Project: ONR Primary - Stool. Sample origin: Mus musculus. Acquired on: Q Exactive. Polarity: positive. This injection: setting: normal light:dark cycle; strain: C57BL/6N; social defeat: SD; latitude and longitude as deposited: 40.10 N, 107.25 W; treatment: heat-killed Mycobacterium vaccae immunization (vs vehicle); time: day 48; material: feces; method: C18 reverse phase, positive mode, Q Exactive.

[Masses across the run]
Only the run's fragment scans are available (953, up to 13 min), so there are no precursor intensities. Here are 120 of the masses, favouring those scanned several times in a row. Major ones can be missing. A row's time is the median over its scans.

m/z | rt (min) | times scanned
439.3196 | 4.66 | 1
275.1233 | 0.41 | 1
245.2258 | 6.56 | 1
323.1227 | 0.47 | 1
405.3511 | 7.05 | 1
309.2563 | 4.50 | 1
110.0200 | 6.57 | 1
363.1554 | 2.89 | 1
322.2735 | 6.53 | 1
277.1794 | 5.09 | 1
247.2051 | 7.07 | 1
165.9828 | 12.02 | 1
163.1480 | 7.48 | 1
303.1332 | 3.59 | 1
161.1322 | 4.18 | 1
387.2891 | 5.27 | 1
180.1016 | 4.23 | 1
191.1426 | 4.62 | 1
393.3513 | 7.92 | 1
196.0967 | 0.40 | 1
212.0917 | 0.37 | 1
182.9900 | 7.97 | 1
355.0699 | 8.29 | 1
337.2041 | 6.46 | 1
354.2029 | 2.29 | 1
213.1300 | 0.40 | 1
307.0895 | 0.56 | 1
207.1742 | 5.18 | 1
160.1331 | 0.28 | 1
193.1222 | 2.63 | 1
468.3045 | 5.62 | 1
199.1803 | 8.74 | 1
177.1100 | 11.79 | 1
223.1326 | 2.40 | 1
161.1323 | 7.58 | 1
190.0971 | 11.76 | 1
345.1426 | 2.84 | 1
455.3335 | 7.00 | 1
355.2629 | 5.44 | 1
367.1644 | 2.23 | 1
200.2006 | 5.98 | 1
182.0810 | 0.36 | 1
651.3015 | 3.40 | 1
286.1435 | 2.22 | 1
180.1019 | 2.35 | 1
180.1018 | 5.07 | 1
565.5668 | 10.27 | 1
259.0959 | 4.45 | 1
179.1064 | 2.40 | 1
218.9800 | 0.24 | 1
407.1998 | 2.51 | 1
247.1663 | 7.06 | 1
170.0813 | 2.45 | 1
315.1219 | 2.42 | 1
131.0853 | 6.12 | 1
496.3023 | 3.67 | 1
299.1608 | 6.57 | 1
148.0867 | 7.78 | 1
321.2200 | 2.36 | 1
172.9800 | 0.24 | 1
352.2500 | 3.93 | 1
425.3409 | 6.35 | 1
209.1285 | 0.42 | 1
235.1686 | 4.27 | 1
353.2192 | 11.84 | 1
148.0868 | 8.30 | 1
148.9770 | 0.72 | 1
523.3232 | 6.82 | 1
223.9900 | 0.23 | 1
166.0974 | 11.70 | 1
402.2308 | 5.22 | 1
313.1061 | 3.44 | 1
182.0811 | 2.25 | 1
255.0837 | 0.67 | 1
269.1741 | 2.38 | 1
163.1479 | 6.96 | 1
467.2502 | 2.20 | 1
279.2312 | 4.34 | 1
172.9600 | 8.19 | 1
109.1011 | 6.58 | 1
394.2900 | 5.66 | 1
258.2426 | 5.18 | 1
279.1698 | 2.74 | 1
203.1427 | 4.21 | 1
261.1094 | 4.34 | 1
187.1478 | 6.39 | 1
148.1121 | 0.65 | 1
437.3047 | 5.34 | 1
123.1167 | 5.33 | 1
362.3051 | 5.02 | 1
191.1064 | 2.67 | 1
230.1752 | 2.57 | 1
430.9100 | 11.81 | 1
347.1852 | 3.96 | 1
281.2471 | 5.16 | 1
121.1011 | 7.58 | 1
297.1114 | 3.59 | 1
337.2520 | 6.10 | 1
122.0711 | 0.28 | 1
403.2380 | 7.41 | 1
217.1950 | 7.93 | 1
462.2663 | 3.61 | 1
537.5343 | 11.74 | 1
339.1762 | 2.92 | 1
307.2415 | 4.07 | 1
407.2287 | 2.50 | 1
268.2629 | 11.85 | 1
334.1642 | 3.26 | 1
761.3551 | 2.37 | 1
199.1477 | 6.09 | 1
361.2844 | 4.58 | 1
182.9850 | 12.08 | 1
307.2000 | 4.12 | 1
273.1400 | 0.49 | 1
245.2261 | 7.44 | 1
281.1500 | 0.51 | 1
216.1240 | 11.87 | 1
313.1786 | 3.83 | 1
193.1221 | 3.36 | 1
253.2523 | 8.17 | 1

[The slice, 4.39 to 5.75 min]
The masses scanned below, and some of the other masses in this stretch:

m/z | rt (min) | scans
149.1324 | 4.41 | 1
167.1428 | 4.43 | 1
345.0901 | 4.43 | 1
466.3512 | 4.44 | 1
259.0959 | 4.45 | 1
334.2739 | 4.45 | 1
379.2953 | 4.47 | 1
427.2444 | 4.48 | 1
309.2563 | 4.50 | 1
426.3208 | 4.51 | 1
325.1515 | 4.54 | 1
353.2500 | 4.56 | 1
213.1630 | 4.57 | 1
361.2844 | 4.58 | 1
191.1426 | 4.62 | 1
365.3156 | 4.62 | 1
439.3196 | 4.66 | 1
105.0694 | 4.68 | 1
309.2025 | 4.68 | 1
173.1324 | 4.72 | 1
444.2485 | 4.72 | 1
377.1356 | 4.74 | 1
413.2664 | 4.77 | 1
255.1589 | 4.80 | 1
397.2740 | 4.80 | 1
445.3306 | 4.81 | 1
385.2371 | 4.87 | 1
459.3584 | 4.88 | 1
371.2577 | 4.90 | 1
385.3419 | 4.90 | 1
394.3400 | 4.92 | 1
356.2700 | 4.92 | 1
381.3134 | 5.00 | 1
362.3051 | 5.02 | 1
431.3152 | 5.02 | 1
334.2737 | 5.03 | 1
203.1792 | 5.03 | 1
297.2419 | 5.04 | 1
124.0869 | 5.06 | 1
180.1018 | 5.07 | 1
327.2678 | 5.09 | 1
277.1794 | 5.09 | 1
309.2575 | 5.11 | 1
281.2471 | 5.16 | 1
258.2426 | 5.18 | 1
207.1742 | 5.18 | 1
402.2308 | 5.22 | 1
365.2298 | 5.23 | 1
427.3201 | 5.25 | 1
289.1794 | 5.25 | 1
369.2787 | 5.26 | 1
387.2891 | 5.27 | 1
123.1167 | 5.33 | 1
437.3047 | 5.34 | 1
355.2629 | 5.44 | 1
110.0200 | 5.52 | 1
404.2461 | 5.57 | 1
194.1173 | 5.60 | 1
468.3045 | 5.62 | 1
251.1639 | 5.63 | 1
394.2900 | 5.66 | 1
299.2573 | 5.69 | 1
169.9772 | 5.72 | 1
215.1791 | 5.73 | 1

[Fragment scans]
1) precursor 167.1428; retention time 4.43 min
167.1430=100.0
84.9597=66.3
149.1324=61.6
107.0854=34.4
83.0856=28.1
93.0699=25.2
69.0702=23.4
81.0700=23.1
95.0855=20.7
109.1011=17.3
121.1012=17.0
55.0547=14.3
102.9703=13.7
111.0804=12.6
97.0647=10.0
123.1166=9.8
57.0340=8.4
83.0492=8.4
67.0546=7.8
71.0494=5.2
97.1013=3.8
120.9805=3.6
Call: The ion is C11H19O+.
Fragment ions:
  55.0547 = C4H7+
  57.0340 = C3H5O+
  67.0546 = C5H7+
  69.0702 = C5H9+
  71.0494 = C4H7O+
  81.0700 = C6H9+
  83.0492 = C5H7O+
  83.0856 = C6H11+
  93.0699 = C7H9+
  95.0855 = C7H11+
  97.0647 = C6H9O+
  97.1013 = C7H13+
  107.0854 = C8H11+
  109.1011 = C8H13+
  111.0804 = C7H11O+
  121.1012 = C9H13+
  123.1166 = C9H15+
  149.1324 = C11H17+
  167.1430 = C11H19O+ (precursor)

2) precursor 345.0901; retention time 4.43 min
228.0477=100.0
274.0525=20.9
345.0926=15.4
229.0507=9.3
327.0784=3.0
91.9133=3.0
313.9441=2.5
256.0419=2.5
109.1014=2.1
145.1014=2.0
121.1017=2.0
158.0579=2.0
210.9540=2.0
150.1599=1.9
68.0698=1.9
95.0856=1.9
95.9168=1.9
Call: Candidate ion formulas, none certain: C17H17N2O4S+ 0.62; C11H18N2NaO9+ 0.37. Top candidate: [M+H]+ of C17H16N2O4S. Assuming C17H17N2O4S+: fragment formulas: 274.0525 C14H12NO3S+, 228.0477 C13H10NOS+. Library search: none.

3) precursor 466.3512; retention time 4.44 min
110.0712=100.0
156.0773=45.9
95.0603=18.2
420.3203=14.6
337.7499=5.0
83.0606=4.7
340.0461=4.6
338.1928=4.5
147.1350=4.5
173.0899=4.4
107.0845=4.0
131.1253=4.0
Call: Fragments with one fitting formula: 110.0712 C5H8N3+, 95.0603 C5H7N2+. Formula: undetermined. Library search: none.

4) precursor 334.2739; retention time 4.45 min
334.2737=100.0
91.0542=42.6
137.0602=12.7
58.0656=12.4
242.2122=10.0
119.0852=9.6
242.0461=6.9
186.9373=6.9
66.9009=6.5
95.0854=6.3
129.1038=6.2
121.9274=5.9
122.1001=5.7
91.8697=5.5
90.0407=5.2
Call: C21H36NO2+; most likely C21H36NO2 as [M]+. No structure assigned.
Ranked candidates for C21H36NO2 [M]+:
  C[N+](C)(CCCCCCCCCCCC(=O)O)Cc1ccccc1 (in silico) (22%)
  none of these (78%)
Fragment ions:
  58.0656 = C3H8N+
  91.0542 = C7H7+
  95.0854 = C7H11+
  119.0852 = C9H11+
  137.0602 = C8H9O2+
  242.2122 = C14H28NO2+
  334.2737 = C21H36NO2+ (precursor)

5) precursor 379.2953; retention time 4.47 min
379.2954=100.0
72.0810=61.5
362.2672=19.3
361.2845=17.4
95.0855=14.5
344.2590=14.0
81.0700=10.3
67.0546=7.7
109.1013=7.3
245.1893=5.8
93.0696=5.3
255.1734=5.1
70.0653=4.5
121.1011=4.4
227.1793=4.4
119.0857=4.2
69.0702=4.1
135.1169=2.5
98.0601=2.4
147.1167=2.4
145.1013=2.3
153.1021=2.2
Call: C22H39N2O3+; most likely C22H38N2O3 as [M+H]+. No structure assigned.
Fragment ions:
  67.0546 = C5H7+
  69.0702 = C5H9+
  70.0653 = C4H8N+
  72.0810 = C4H10N+
  81.0700 = C6H9+
  93.0696 = C7H9+
  95.0855 = C7H11+
  109.1013 = C8H13+
  119.0857 = C9H11+
  121.1011 = C9H13+
  245.1893 = C17H25O+
  344.2590 = C22H34NO2+
  361.2845 = C22H37N2O2+
  379.2954 = C22H39N2O3+ (precursor)

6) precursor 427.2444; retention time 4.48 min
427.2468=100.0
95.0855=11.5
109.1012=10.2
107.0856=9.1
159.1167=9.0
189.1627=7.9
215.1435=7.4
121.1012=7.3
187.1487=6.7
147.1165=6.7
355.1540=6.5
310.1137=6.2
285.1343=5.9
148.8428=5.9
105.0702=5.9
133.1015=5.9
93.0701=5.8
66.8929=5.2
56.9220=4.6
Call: Tentative composition C24H36NaO5+. A better scan would help confirm this.
Fragment ions:
  93.0701 = C7H9+
  95.0855 = C7H11+
  105.0702 = C8H9+
  107.0856 = C8H11+
  109.1012 = C8H13+
  121.1012 = C9H13+
  133.1015 = C10H13+
  147.1165 = C11H15+
  159.1167 = C12H15+
  187.1487 = C14H19+
  215.1435 = C15H19O+
  427.2468 = C24H36NaO5+ (precursor)

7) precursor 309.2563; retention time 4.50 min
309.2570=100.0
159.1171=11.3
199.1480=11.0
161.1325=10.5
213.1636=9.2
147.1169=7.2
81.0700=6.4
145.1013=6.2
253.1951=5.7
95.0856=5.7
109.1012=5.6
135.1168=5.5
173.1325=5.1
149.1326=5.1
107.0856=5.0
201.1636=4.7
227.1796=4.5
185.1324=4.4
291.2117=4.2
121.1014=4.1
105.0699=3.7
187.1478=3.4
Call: Tentative composition C23H33+. This ion alone may not settle the call.
Fragment ions:
  81.0700 = C6H9+
  95.0856 = C7H11+
  105.0699 = C8H9+
  107.0856 = C8H11+
  109.1012 = C8H13+
  121.1014 = C9H13+
  135.1168 = C10H15+
  145.1013 = C11H13+
  147.1169 = C11H15+
  149.1326 = C11H17+
  159.1171 = C12H15+
  161.1325 = C12H17+
  173.1325 = C13H17+
  185.1324 = C14H17+
  187.1478 = C14H19+
  199.1480 = C15H19+
  201.1636 = C15H21+
  213.1636 = C16H21+
  227.1796 = C17H23+
  253.1951 = C19H25+
  309.2570 = C23H33+ (precursor)

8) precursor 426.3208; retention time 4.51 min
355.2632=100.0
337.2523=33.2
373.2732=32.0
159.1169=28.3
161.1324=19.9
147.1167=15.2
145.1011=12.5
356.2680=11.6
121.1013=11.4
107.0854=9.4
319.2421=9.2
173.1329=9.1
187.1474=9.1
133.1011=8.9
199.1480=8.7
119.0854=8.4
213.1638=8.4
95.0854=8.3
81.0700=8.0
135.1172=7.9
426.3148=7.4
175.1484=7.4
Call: Likely Muricholic acid, CC(CCC(=O)O)C1CCC2C3C(O)C(O)C4CC(O)CCC4(C)C3CCC12C (C24H40O5, [M+NH4]+). Likely class: Steroids and steroid derivatives.
Ranked candidates for C24H40O5 [M+NH4]+:
  Muricholic acid, CC(CCC(=O)O)C1CCC2C3C(O)C(O)C4CC(O)CCC4(C)C3CCC12C (73%)
  CC(CCC(=O)O)C1CCC2C3C(O)CC4CC(O)CCC4(C)C3C(O)CC12C (5%)
  none of these (22%)
Fragment ions:
  81.0700 = C6H9+
  95.0854 = C7H11+
  107.0854 = C8H11+
  119.0854 = C9H11+
  121.1013 = C9H13+
  133.1011 = C10H13+
  135.1172 = C10H15+
  145.1011 = C11H13+
  147.1167 = C11H15+
  159.1169 = C12H15+
  161.1324 = C12H17+
  173.1329 = C13H17+
  175.1484 = C13H19+
  187.1474 = C14H19+
  199.1480 = C15H19+
  213.1638 = C16H21+
  337.2523 = C24H33O+
  355.2632 = C24H35O2+
  373.2732 = C24H37O3+

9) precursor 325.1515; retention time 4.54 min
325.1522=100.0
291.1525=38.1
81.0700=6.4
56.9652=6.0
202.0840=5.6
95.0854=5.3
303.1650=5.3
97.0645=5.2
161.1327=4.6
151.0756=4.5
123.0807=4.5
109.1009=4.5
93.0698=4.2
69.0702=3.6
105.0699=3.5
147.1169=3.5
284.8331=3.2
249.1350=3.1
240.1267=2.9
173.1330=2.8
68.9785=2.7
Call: The ion is C17H22N2NaO3+. This ion alone may not settle the call.

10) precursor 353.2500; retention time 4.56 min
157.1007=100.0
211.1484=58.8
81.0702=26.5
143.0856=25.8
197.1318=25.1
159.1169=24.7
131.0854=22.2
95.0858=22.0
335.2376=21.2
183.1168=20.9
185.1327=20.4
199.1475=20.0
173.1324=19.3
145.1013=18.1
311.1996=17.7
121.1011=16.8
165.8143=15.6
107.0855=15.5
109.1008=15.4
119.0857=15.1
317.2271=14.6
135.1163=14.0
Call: Fragments with one fitting formula: 145.1013 C11H13+, 143.0856 C11H11+, 135.1163 C10H15+, 131.0854 C10H11+, 121.1011 C9H13+, 119.0857 C9H11+, 109.1008 C8H13+, 107.0855 C8H11+, 95.0858 C7H11+, 81.0702 C6H9+. Candidate ion formulas, none certain: C21H37O2S+ 0.22. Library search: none.

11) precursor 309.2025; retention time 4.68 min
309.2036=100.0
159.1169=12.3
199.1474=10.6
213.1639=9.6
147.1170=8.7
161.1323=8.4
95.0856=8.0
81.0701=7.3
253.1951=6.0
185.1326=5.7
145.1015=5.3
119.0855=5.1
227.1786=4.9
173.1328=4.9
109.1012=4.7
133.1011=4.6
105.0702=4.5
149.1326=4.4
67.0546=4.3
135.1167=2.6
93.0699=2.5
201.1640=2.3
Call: Tentative composition C16H30NaO4+.
Fragment ions:
  67.0546 = C5H7+
  81.0701 = C6H9+
  93.0699 = C7H9+
  95.0856 = C7H11+
  105.0702 = C8H9+
  109.1012 = C8H13+
  119.0855 = C9H11+
  133.1011 = C10H13+
  135.1167 = C10H15+
  145.1015 = C11H13+
  147.1170 = C11H15+
  149.1326 = C11H17+
  159.1169 = C12H15+
  161.1323 = C12H17+
  173.1328 = C13H17+
  185.1326 = C14H17+
  199.1474 = C15H19+
  201.1640 = C15H21+
  213.1639 = C16H21+
  309.2036 = C16H30NaO4+ (precursor)

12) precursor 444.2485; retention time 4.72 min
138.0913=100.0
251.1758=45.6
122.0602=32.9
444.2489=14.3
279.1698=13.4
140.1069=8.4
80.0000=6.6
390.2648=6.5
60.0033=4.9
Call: Candidate ion formulas, none certain: C24H34N3O5+ 0.80. Top candidate: [M+H]+ of C24H33N3O5. Assuming C24H34N3O5+: peaks explained: 279.1698 C15H23N2O3+, 251.1758 C14H23N2O2+, 140.1069 C8H14NO+, 138.0913 C8H12NO+, 122.0602 C7H8NO+. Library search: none.

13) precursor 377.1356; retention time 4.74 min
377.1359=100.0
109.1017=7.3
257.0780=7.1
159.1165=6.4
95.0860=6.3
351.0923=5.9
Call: C21H22NaO5+; most likely C21H22O5 as [M+Na]+. No structure assigned.
Ranked candidates for C21H22O5 [M+Na]+:
  isoxanthohumol, COc1cc(O)c(CC=C(C)C)c2c1C(=O)CC(c1ccc(O)cc1)O2 (34%)
  Xanthoangelol D, C=C(C)C(O)Cc1c(OC)ccc(C(=O)C=Cc2ccc(O)cc2)c1O (4%)
  none of these (62%)
Fragment ions:
  95.0860 = C7H11+
  109.1017 = C8H13+
  159.1165 = C12H15+
  257.0780 = C13H14NaO4+
  377.1359 = C21H22NaO5+ (precursor)

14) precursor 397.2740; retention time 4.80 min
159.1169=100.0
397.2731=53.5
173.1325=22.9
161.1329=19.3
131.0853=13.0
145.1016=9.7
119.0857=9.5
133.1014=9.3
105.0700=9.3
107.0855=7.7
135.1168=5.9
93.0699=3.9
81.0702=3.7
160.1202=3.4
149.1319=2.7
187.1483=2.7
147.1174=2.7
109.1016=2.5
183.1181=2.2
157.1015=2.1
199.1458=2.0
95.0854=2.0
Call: Tentative composition C26H37O3+.
Fragment ions:
  105.0700 = C8H9+
  107.0855 = C8H11+
  119.0857 = C9H11+
  131.0853 = C10H11+
  133.1014 = C10H13+
  135.1168 = C10H15+
  145.1016 = C11H13+
  159.1169 = C12H15+
  161.1329 = C12H17+
  173.1325 = C13H17+
  397.2731 = C26H37O3+ (precursor)

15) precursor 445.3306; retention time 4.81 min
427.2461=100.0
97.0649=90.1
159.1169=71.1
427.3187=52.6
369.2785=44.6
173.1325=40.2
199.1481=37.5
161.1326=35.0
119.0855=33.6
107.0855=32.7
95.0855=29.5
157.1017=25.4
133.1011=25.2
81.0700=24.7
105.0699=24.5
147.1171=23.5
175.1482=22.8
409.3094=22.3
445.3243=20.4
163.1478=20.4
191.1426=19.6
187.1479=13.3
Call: C28H45O4+; most likely C28H44O4 as [M+H]+. No structure assigned.
Fragment ions:
  81.0700 = C6H9+
  95.0855 = C7H11+
  97.0649 = C6H9O+
  105.0699 = C8H9+
  107.0855 = C8H11+
  119.0855 = C9H11+
  133.1011 = C10H13+
  147.1171 = C11H15+
  157.1017 = C12H13+
  159.1169 = C12H15+
  161.1326 = C12H17+
  163.1478 = C12H19+
  173.1325 = C13H17+
  175.1482 = C13H19+
  187.1479 = C14H19+
  191.1426 = C13H19O+
  199.1481 = C15H19+
  369.2785 = C25H37O2+
  409.3094 = C28H41O2+

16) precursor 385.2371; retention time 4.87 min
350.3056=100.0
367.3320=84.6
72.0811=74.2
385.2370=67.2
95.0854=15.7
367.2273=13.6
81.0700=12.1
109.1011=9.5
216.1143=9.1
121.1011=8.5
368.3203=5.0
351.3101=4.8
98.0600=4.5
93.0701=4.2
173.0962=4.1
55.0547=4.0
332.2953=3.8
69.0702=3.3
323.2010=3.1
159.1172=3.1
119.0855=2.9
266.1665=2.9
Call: The ion is C24H33O4+. A better scan would help confirm this. Some main peaks are unassigned, so the spectrum may be mixed.

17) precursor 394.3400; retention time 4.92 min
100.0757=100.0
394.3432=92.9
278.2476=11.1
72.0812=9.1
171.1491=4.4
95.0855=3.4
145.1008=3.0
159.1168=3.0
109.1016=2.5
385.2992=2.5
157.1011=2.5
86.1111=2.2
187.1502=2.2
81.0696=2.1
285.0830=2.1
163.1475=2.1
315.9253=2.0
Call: C23H44N3O2+; most likely C23H43N3O2 as [M+H]+. No structure assigned.
Ranked candidates for C23H43N3O2 [M+H]+:
  CCCCCC=CCC=CCCCC(=O)NCCCCNCCCNC(C)=O (in silico) (15%)
  none of these (85%)
Fragment ions:
  72.0812 = C4H10N+
  100.0757 = C5H10NO+
  171.1491 = C9H19N2O+
  278.2476 = C18H32NO+
  394.3432 = C23H44N3O2+ (precursor)

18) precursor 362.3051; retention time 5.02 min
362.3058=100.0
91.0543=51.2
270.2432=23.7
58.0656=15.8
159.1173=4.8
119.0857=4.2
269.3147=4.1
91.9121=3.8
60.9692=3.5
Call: The ion is C23H40NO2+.
Fragment ions:
  58.0656 = C3H8N+
  91.0543 = C7H7+
  119.0857 = C9H11+
  159.1173 = C12H15+
  270.2432 = C16H32NO2+
  362.3058 = C23H40NO2+ (precursor)

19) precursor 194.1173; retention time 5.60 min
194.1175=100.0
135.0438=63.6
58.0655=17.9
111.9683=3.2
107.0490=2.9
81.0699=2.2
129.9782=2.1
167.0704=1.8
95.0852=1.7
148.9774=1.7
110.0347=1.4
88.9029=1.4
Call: Tentatively (4-carboxyphenyl)methyl-trimethylazanium, C[N+](C)(C)Cc1ccc(C(=O)O)cc1 (C11H16NO2, [M]+).
Ranked candidates for C11H16NO2 [M]+:
  (4-carboxyphenyl)methyl-trimethylazanium, C[N+](C)(C)Cc1ccc(C(=O)O)cc1 (58%)
  (3-carboxyphenyl)methyl-trimethylazanium, C[N+](C)(C)Cc1cccc(C(=O)O)c1 (6%)
  none of these (36%)
Fragment ions:
  58.0655 = C3H8N+
  107.0490 = C7H7O+
  135.0438 = C8H7O2+
  194.1175 = C11H16NO2+ (precursor)

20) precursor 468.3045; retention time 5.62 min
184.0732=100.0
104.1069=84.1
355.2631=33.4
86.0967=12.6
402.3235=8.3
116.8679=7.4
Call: Fragments with one fitting formula: 104.1069 C5H14NO+, 86.0967 C5H12N+. Formula: undetermined. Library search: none.

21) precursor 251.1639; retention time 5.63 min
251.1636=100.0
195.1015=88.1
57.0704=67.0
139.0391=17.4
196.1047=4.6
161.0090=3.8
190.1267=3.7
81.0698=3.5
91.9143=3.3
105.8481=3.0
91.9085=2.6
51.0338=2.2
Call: Likely 3,5-Di-Tert-Butyl-4-Hydroxybenzoic Acid, CC(C)(C)c1cc(C(=O)O)cc(C(C)(C)C)c1O (C15H22O3, [M+H]+).
Ranked candidates for C15H22O3 [M+H]+:
  3,5-Di-Tert-Butyl-4-Hydroxybenzoic Acid, CC(C)(C)c1cc(C(=O)O)cc(C(C)(C)C)c1O (71%)
  none of these (29%)
Fragment ions:
  57.0704 = C4H9+ (piece *C(C)(C)C)
  139.0391 = C7H7O3+
  195.1015 = C11H15O3+ (piece *c1cc(C(=O)O)cc(C(C)(C)C)c1O)
  251.1636 = C15H23O3+ (precursor)

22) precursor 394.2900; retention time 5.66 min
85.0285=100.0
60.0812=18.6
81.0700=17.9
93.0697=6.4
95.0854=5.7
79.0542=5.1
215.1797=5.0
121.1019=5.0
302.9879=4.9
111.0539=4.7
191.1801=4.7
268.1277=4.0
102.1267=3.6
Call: Fragments with one fitting formula: 95.0854 C7H11+, 93.0697 C7H9+, 85.0285 C4H5O2+, 81.0700 C6H9+, 79.0542 C6H7+, 60.0812 C3H10N+. Formula: undetermined. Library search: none.

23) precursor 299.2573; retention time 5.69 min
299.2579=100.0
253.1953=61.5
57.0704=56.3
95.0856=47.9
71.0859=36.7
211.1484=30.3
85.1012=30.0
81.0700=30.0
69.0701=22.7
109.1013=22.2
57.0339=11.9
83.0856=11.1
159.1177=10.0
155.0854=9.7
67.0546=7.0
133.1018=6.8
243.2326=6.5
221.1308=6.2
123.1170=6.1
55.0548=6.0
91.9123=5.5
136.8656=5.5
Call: The ion is C18H35O3+. Likely class: Glycerolipids.
Fragment ions:
  55.0548 = C4H7+
  57.0339 = C3H5O+
  57.0704 = C4H9+
  67.0546 = C5H7+
  69.0701 = C5H9+
  71.0859 = C5H11+
  81.0700 = C6H9+
  83.0856 = C6H11+
  85.1012 = C6H13+
  95.0856 = C7H11+
  109.1013 = C8H13+
  123.1170 = C9H15+
  133.1018 = C10H13+
  159.1177 = C12H15+
  243.2326 = C15H31O2+
  299.2579 = C18H35O3+ (precursor)

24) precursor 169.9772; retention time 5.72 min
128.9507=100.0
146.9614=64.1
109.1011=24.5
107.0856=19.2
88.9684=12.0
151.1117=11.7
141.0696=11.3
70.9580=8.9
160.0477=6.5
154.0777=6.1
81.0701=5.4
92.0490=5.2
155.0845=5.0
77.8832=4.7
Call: Likely iron adduct ion: FeC4H6N2O2+.

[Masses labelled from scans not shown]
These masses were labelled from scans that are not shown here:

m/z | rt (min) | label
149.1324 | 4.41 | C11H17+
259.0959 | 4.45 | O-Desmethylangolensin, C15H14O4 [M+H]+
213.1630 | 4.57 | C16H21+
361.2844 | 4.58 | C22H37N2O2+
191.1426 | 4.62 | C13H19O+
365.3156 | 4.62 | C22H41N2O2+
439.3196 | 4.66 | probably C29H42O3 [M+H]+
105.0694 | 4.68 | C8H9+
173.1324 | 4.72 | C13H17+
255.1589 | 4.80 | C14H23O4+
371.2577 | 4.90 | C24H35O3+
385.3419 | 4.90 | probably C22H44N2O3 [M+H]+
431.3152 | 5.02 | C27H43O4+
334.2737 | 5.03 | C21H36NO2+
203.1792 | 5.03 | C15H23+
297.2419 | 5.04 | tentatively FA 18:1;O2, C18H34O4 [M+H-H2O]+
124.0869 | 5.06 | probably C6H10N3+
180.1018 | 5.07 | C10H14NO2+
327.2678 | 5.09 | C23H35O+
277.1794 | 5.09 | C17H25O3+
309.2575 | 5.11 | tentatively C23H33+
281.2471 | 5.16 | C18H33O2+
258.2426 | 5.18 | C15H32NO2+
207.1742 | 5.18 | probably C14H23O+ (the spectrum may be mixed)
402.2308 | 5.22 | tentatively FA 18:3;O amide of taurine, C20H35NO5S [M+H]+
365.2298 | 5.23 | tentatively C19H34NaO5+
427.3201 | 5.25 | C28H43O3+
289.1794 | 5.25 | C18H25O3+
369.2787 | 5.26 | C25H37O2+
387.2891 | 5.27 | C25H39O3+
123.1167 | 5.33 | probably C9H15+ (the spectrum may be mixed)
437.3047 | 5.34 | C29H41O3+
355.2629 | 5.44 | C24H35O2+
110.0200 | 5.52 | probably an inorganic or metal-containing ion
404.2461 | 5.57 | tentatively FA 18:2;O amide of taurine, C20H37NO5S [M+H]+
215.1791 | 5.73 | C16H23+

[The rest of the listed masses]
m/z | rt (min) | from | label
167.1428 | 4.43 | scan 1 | C11H19O+
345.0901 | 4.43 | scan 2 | no label
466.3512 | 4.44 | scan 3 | no label
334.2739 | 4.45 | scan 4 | probably C21H36NO2 [M]+
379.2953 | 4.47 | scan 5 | probably C22H38N2O3 [M+H]+
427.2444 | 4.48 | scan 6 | tentatively C24H36NaO5+
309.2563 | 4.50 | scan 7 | tentatively C23H33+
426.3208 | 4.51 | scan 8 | likely Muricholic acid, C24H40O5 [M+NH4]+
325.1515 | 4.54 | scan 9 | probably C17H22N2NaO3+
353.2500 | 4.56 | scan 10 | no label
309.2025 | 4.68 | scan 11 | tentatively C16H30NaO4+
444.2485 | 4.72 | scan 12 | no label
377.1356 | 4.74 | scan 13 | probably C21H22O5 [M+Na]+
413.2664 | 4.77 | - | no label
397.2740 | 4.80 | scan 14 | tentatively C26H37O3+
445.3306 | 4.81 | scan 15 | probably C28H44O4 [M+H]+
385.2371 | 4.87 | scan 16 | probably C24H33O4+ (the spectrum may be mixed)
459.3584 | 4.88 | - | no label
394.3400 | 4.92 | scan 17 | probably C23H43N3O2 [M+H]+
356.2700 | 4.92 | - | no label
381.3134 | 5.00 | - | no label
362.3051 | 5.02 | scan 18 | C23H40NO2+
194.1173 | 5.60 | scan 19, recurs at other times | tentatively (4-carboxyphenyl)methyl-trimethylazanium, C11H16NO2 [M]+, usually a lab contaminant (perhaps background, or a peak's tail)
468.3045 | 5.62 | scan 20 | no label
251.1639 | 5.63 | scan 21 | likely 3,5-Di-Tert-Butyl-4-Hydroxybenzoic Acid, C15H22O3 [M+H]+, usually a lab contaminant
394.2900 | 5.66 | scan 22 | no label
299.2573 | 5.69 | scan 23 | C18H35O3+
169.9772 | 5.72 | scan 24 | probably an iron adduct ion